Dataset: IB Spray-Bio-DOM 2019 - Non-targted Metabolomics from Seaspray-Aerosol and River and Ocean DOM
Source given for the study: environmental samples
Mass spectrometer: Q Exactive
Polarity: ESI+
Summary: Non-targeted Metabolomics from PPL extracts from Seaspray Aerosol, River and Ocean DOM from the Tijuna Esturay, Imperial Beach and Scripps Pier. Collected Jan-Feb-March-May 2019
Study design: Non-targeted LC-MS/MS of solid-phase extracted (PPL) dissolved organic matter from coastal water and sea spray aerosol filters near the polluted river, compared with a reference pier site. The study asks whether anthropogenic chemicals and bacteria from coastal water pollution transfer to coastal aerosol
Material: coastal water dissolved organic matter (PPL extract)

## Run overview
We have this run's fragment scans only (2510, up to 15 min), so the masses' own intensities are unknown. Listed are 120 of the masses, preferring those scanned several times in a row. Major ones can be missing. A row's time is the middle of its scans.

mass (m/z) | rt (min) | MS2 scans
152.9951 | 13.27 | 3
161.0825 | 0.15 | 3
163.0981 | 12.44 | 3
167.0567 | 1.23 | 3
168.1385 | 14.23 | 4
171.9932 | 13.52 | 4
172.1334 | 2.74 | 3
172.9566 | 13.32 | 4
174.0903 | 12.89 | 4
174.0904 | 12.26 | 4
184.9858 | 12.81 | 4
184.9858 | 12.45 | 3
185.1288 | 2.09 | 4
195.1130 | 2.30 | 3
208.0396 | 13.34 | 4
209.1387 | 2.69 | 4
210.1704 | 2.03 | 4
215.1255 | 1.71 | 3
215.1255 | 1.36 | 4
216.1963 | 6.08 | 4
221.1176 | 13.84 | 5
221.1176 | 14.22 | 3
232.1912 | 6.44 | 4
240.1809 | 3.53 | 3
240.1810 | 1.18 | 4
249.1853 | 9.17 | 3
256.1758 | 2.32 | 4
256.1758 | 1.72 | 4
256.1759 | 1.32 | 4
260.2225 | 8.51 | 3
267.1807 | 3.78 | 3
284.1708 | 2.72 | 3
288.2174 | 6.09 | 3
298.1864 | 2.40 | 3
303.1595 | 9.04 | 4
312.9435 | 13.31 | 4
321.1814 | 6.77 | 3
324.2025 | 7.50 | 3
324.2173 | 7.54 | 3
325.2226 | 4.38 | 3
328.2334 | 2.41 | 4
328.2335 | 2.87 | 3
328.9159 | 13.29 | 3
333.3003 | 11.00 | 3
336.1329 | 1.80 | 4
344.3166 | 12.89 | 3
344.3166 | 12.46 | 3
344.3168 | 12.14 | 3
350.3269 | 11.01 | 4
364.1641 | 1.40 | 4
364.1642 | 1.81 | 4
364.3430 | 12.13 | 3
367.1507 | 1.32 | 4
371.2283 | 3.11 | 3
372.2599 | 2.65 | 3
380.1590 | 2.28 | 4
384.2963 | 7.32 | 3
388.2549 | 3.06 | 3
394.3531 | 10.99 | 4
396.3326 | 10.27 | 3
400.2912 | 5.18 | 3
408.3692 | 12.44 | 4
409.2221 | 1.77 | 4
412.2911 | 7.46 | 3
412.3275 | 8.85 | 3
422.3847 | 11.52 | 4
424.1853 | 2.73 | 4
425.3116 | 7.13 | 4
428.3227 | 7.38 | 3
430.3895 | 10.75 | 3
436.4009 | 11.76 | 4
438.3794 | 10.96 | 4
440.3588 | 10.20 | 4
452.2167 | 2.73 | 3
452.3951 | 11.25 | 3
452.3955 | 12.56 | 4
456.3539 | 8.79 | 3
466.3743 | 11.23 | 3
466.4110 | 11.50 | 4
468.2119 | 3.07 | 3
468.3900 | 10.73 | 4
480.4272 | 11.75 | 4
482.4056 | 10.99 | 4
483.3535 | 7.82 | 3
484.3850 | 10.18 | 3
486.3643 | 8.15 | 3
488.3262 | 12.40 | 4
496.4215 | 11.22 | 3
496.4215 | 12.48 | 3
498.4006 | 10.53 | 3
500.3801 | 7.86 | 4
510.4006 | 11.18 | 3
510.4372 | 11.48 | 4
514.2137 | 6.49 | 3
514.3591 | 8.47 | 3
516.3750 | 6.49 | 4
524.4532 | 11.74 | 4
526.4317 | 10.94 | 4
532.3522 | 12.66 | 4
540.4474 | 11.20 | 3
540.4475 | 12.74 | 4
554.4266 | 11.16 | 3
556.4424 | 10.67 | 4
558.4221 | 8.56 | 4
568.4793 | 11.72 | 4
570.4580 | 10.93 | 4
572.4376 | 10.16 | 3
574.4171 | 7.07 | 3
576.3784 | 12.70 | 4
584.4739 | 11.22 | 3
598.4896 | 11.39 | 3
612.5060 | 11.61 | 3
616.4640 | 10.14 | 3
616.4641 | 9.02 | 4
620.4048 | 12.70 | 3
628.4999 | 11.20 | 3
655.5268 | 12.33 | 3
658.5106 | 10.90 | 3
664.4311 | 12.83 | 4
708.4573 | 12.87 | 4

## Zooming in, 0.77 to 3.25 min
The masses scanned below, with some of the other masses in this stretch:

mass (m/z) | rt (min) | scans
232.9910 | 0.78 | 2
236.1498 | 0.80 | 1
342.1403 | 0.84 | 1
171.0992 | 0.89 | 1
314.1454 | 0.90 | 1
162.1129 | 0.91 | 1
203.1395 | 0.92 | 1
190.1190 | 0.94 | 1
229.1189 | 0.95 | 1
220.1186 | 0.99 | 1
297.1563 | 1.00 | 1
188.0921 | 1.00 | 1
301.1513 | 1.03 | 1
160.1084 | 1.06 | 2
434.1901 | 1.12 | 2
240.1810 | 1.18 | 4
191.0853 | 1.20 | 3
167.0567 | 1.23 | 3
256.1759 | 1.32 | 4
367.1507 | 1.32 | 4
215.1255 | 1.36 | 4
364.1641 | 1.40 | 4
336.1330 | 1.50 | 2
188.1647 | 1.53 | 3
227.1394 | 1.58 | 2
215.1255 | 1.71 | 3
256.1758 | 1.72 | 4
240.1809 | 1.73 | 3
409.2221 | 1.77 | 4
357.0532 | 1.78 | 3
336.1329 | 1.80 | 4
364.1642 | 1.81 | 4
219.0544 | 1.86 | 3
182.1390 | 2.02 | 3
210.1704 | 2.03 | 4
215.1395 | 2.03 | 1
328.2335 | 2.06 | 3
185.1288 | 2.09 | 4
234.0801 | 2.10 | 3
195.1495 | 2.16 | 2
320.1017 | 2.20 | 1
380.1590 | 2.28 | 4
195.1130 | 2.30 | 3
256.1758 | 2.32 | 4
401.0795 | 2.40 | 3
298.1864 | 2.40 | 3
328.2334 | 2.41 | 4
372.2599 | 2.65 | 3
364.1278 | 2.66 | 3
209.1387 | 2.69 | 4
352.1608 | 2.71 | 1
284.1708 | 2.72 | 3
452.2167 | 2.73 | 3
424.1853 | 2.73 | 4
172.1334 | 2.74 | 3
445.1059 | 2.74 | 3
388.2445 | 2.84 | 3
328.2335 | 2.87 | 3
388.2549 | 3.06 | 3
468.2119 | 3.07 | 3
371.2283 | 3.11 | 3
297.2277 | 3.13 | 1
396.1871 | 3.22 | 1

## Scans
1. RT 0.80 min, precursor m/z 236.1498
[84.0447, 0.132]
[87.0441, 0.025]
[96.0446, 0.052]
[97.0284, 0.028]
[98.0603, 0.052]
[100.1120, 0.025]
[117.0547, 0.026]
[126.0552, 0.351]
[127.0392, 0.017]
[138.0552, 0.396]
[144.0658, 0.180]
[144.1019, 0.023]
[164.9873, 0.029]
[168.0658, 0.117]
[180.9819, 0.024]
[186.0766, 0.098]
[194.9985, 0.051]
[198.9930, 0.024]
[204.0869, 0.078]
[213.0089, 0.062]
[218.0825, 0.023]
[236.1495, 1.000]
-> The ion is C10H22NO5+. Another ion of the same compound would help confirm this.

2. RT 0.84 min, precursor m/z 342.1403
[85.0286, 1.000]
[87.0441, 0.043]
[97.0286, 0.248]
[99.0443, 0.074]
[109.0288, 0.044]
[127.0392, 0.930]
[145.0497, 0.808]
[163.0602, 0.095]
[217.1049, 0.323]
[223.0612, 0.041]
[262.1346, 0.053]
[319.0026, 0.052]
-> Fragment formulas: 145.0497 C6H9O4+, 127.0392 C6H7O3+, 97.0286 C5H5O2+, 85.0286 C4H5O2+. Ion C12H24NO10+, likely [M+NH4]+ of C12H20O10; structure open.
Ranked candidates for C12H20O10 [M+NH4]+:
- bis-fructose 2',1:2,1'-dianhydride, OCC1OC2(COC3(CO2)OC(CO)C(O)C3O)C(O)C1O, p=11%
- OCC1OC(O)C(O)C(O)C1OC1OC2COC(C2O)C1O, p=10%
- OCC1OC2OCC3(OCC(O)C(O)C3O)OC2C(O)C1O, p=10%
- OCC1OC2OC3C(OC(CO)C(O)C3O)OC2C(O)C1O, p=10%
- OCC1OC2OCC3(OC(CO)C(O)C3O)OC2C(O)C1O, p=9%
- something else, p=50%

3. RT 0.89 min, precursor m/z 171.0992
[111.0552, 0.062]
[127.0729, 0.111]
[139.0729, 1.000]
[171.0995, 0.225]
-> Ion C5H11N6O+, likely [M+H]+ of C5H10N6O; structure open.
Ranked candidates for C5H10N6O [M+H]+:
- 2-N-(methoxymethyl)-1,3,5-triazine-2,4,6-triamine, COCNc1nc(N)nc(N)n1, p=46%
- something else, p=54%

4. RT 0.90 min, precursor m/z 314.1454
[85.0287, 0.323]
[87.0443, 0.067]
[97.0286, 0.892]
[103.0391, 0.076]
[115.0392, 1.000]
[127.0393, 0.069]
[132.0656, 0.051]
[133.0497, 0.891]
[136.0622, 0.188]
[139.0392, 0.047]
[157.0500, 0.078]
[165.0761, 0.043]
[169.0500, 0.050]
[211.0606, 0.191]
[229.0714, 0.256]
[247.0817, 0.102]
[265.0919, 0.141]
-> Assigned product ions: 229.0714 C10H13O6+, 211.0606 C10H11O5+, 133.0497 C5H9O4+, 115.0392 C5H7O3+, 97.0286 C5H5O2+, 85.0287 C4H5O2+. Ion C11H24NO9+, likely [M+NH4]+ of C11H20O9; structure open.

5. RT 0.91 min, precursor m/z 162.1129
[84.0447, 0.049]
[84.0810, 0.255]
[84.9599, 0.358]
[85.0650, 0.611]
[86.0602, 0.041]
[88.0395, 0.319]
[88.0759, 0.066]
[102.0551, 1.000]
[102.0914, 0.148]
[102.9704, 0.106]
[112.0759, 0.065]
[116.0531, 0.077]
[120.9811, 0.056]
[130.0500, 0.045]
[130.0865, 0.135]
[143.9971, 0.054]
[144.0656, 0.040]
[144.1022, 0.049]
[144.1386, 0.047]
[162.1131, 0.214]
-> Fragment formulas: 102.0551 C4H8NO2+, 88.0395 C3H6NO2+, 85.0650 C5H9O+, 84.0810 C5H10N+. The ion is C7H16NO3+.

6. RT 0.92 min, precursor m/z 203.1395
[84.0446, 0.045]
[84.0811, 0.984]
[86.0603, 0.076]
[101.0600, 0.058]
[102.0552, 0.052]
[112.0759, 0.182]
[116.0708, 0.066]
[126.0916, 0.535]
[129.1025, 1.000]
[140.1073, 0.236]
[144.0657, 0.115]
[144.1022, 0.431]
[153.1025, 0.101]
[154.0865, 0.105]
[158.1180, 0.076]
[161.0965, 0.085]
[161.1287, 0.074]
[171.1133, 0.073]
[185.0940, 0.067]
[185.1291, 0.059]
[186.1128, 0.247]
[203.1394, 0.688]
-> The ion is C9H19N2O3+.

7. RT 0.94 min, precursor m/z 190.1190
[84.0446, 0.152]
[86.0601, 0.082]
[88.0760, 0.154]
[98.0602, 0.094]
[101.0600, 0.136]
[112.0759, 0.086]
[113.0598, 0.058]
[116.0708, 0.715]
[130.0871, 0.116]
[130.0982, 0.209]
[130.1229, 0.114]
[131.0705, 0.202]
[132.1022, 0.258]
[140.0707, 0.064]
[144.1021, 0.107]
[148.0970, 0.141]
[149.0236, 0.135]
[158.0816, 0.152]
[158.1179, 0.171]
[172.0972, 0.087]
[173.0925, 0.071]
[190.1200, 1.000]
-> Peaks explained: 132.1022 C6H14NO2+, 131.0705 C6H11O3+, 130.0982 C5H12N3O+, 116.0708 C5H10NO2+, 88.0760 C4H10NO+, 84.0446 C4H6NO+. Ion C7H16N3O3+, likely [M+H]+ of C7H15N3O3; structure open.

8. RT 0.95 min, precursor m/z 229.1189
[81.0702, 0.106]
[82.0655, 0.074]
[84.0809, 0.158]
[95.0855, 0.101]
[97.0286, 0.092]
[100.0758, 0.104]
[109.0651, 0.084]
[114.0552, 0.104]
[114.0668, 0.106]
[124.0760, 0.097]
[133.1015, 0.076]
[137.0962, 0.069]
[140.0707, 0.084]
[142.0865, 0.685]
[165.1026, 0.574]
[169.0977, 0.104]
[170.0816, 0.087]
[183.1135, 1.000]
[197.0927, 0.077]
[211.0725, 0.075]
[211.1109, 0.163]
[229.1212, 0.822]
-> Fragment formulas: 183.1135 C9H15N2O2+, 142.0865 C7H12NO2+. Ion C10H17N2O4+, likely [M+H]+ of C10H16N2O4; structure open. Likely class: Carboxylic acids and derivatives.

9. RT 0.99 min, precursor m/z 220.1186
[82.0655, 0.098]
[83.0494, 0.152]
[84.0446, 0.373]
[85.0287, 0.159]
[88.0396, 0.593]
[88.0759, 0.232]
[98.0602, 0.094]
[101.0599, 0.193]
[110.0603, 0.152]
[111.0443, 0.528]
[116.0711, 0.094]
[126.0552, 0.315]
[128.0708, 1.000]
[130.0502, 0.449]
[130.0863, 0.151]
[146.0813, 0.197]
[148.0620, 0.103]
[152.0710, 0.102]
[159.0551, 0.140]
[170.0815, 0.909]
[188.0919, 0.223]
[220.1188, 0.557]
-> Fragments: 170.0815 C8H12NO3+, 130.0502 C5H8NO3+, 128.0708 C6H10NO2+, 111.0443 C6H7O2+, 88.0396 C3H6NO2+, 84.0446 C4H6NO+. The ion is C9H18NO5+.

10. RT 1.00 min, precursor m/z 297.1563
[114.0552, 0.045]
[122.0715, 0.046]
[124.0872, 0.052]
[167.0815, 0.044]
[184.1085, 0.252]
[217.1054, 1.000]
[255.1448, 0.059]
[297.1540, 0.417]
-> By mass alone: 124.0872 C6H10N3+. Ranked ion formulas (unconfirmed): C13H21N4O4+, score 0.48.

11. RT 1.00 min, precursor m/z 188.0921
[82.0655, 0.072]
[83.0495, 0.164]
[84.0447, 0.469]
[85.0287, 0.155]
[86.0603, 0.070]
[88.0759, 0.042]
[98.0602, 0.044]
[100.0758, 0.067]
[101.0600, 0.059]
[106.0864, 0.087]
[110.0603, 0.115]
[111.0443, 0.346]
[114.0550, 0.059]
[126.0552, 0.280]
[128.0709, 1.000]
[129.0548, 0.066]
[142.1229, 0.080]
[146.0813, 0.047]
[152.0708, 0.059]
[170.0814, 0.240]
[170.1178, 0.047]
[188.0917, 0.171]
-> Fragment formulas: 128.0709 C6H10NO2+, 84.0447 C4H6NO+. The ion is C8H14NO4+. Likely class: Organooxygen compounds.

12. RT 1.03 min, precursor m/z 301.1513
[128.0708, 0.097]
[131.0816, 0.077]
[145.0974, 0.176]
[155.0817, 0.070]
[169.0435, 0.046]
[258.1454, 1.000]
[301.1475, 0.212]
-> Precursor loses HNCO to 258.1454. Assigned product ions: 258.1454 C11H20N3O4+, 145.0974 C6H13N2O2+, 131.0816 C5H11N2O2+, 128.0708 C6H10NO2+. Best ion formula, uncertain: C12H21N4O5+.

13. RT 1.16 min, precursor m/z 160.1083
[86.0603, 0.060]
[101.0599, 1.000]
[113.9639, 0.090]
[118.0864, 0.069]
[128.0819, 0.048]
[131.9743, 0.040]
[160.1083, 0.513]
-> Fragments: 128.0819 C5H10N3O+, 118.0864 C5H12NO2+, 101.0599 C5H9O2+, 86.0603 C4H8NO+. Ion C6H14N3O2+, likely [M+H]+ of C6H13N3O2; structure open. Likely class: Carboxylic acids and derivatives.
Ranked candidates for C6H13N3O2 [M+H]+:
- Guanidinobutyric acid methyl ester, COC(=O)CCCNC(=N)N, p=38%
- delta-guanidinovaleric acid, N=C(N)NCCCCC(=O)O, p=7%
- something else, p=55%

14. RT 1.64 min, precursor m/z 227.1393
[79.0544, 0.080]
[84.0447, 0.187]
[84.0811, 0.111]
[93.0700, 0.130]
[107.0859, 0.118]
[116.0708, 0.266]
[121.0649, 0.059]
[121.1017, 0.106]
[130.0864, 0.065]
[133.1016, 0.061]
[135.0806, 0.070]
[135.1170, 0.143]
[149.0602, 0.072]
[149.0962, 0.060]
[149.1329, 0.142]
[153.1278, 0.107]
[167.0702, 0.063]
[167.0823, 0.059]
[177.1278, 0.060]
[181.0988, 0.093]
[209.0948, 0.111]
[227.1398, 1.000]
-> Assigned product ions: 116.0708 C5H10NO2+, 84.0447 C4H6NO+. Ion C11H19N2O3+, likely [M+H]+ of C11H18N2O3; structure open.

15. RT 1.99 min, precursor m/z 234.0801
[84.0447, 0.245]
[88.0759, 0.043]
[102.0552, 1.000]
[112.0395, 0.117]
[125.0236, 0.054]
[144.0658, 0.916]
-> Fragments: 144.0658 C6H10NO3+, 112.0395 C5H6NO2+, 102.0552 C4H8NO2+, 84.0447 C4H6NO+. The ion is C9H16NO4S+. Likely class: Carboxylic acids and derivatives.

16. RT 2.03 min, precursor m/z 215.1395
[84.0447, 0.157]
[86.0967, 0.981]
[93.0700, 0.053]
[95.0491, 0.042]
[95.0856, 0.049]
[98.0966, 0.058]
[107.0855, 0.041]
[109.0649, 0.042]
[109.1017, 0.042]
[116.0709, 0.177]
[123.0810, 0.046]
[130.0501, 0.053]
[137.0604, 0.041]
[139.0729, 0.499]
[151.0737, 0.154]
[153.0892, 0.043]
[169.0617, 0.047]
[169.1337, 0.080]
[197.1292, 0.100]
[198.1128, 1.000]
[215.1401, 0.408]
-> Assigned ions: 198.1128 C10H16NO3+, 116.0709 C5H10NO2+, 86.0967 C5H12N+. Ion C10H19N2O3+, likely [M+H]+ of C10H18N2O3; structure open.
Ranked candidates for C10H18N2O3 [M+H]+:
- 2-amino-5-oxo-5-piperidin-1-ylpentanoic acid, NC(CCC(=O)N1CCCCC1)C(=O)O (in silico), p=13%
- something else, p=87%

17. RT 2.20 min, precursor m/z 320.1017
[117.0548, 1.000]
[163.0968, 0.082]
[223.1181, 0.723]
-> Ranked ion formulas (unconfirmed): C9H22NO9S+, score 0.85. If C9H22NO9S+: assigned product ions: 223.1181 C9H19O6+, 163.0968 C7H15O4+, 117.0548 C5H9O3+.

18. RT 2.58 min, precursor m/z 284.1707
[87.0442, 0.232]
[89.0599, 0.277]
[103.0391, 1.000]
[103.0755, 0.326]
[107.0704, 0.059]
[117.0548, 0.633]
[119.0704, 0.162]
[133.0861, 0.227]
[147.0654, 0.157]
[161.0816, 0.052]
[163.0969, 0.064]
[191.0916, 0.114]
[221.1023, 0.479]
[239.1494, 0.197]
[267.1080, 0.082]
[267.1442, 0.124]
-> Ion C11H26NO7+, likely [M+NH4]+ of C11H22O7; structure open. Likely class: Carboxylic acids and derivatives.

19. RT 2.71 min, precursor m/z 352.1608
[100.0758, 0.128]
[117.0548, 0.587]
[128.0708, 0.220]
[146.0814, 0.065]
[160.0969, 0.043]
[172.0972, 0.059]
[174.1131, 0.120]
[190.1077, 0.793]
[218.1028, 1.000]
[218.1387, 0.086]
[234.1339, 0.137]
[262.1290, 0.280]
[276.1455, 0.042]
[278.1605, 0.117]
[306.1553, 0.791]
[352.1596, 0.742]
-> The ion is C14H26NO9+.

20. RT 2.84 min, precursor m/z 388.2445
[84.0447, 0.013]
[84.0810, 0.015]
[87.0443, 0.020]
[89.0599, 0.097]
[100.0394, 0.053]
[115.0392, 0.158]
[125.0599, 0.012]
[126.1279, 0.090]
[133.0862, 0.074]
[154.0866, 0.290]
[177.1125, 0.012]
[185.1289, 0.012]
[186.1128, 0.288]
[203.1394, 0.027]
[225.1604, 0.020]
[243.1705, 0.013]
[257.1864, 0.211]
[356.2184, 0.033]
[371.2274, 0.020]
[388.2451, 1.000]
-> Peaks explained: 257.1864 C13H25N2O3+, 186.1128 C9H16NO3+, 154.0866 C8H12NO2+, 115.0392 C5H7O3+. The ion is C18H34N3O6+.

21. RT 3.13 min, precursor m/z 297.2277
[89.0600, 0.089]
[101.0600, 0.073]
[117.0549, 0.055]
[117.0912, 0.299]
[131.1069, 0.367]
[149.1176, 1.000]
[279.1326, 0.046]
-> Assigned product ions: 149.1176 C7H17O3+, 131.1069 C7H15O2+, 117.0912 C6H13O2+, 117.0549 C5H9O3+, 101.0600 C5H9O2+, 89.0600 C4H9O2+. The ion is C14H33O6+.

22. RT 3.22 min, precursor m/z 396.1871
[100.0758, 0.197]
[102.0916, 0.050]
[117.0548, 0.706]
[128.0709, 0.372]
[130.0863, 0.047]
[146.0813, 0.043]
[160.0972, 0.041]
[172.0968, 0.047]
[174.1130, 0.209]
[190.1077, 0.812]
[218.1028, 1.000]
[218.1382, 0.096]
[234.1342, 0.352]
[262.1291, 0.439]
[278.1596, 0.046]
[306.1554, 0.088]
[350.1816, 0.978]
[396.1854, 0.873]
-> The ion is C16H30NO10+.

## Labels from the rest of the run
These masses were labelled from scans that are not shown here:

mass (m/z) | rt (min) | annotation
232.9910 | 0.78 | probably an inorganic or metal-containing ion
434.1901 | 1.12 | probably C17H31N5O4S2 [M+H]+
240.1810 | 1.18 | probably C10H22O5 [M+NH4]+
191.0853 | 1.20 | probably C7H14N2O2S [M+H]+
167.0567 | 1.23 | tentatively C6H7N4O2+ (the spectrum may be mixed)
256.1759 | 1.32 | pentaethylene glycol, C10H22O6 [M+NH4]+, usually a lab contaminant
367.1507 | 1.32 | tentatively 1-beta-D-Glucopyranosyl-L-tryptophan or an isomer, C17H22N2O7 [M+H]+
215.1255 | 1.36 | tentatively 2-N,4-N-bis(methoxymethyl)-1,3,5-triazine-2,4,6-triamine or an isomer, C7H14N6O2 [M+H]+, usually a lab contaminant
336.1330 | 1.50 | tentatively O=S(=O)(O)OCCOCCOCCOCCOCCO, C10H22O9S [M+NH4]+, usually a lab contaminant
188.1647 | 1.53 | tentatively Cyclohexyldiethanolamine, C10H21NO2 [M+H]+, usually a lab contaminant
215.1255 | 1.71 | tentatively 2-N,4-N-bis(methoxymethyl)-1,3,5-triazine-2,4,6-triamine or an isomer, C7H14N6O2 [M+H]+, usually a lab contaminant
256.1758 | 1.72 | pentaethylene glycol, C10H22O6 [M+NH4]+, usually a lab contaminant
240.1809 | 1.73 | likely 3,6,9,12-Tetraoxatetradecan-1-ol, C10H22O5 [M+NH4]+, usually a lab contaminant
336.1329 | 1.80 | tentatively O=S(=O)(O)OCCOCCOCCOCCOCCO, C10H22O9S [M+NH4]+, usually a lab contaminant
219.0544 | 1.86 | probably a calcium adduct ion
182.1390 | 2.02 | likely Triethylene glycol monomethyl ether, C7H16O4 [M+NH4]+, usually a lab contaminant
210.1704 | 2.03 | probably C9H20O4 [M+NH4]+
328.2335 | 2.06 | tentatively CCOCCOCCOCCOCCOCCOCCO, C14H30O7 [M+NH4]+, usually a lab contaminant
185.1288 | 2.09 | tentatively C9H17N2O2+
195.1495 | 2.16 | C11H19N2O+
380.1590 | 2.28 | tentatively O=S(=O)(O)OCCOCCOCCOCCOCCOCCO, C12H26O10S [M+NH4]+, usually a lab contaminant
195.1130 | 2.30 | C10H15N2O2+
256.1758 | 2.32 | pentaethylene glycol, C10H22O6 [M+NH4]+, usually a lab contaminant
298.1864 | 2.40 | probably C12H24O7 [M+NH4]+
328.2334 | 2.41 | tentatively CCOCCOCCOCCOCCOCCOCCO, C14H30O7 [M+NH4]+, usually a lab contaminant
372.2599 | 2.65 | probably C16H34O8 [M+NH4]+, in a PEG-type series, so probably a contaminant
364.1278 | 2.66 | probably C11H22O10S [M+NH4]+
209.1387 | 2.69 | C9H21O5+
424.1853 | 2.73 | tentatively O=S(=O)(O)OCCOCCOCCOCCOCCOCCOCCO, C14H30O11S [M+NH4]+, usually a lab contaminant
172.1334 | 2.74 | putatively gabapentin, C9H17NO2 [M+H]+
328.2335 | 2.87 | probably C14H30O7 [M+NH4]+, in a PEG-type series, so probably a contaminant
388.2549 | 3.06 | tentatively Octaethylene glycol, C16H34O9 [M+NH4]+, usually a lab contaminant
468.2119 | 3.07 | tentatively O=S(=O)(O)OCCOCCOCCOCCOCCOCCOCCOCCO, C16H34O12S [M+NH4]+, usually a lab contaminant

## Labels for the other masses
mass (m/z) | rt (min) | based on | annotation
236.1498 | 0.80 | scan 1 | probably C10H22NO5+
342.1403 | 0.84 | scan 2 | probably C12H20O10 [M+NH4]+
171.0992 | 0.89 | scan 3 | probably C5H10N6O [M+H]+
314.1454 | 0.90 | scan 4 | probably C11H20O9 [M+NH4]+
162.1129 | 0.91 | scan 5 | C7H16NO3+
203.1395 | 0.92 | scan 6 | C9H19N2O3+
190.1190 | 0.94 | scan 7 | probably C7H15N3O3 [M+H]+
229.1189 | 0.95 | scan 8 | probably C10H16N2O4 [M+H]+
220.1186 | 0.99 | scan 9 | C9H18NO5+
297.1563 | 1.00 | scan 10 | unassigned
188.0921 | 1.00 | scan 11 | C8H14NO4+
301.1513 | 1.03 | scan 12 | tentatively C12H21N4O5+
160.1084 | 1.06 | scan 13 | probably C6H13N3O2 [M+H]+
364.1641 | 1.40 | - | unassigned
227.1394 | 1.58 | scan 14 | probably C11H18N2O3 [M+H]+
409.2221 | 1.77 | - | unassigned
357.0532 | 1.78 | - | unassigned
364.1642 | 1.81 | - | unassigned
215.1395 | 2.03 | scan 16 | probably C10H18N2O3 [M+H]+
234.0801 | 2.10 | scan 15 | C9H16NO4S+
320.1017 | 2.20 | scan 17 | unassigned
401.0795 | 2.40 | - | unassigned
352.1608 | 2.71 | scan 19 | C14H26NO9+
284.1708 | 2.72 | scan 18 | probably C11H22O7 [M+NH4]+, in a PEG-type series, so probably a contaminant
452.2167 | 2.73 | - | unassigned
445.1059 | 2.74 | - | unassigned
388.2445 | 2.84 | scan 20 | C18H34N3O6+
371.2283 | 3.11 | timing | probably [M+H]+ of the molecule that gives 388.2549 (tentatively Octaethylene glycol), usually a lab contaminant
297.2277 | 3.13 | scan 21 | C14H33O6+
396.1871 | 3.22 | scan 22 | C16H30NO10+

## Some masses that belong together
- At 3.06 min, 2 masses probably come from one molecule, tentatively Octaethylene glycol (C16H34O9), usually a lab contaminant: 388.2549 [M+NH4]+ and 371.2283 [M+H]+.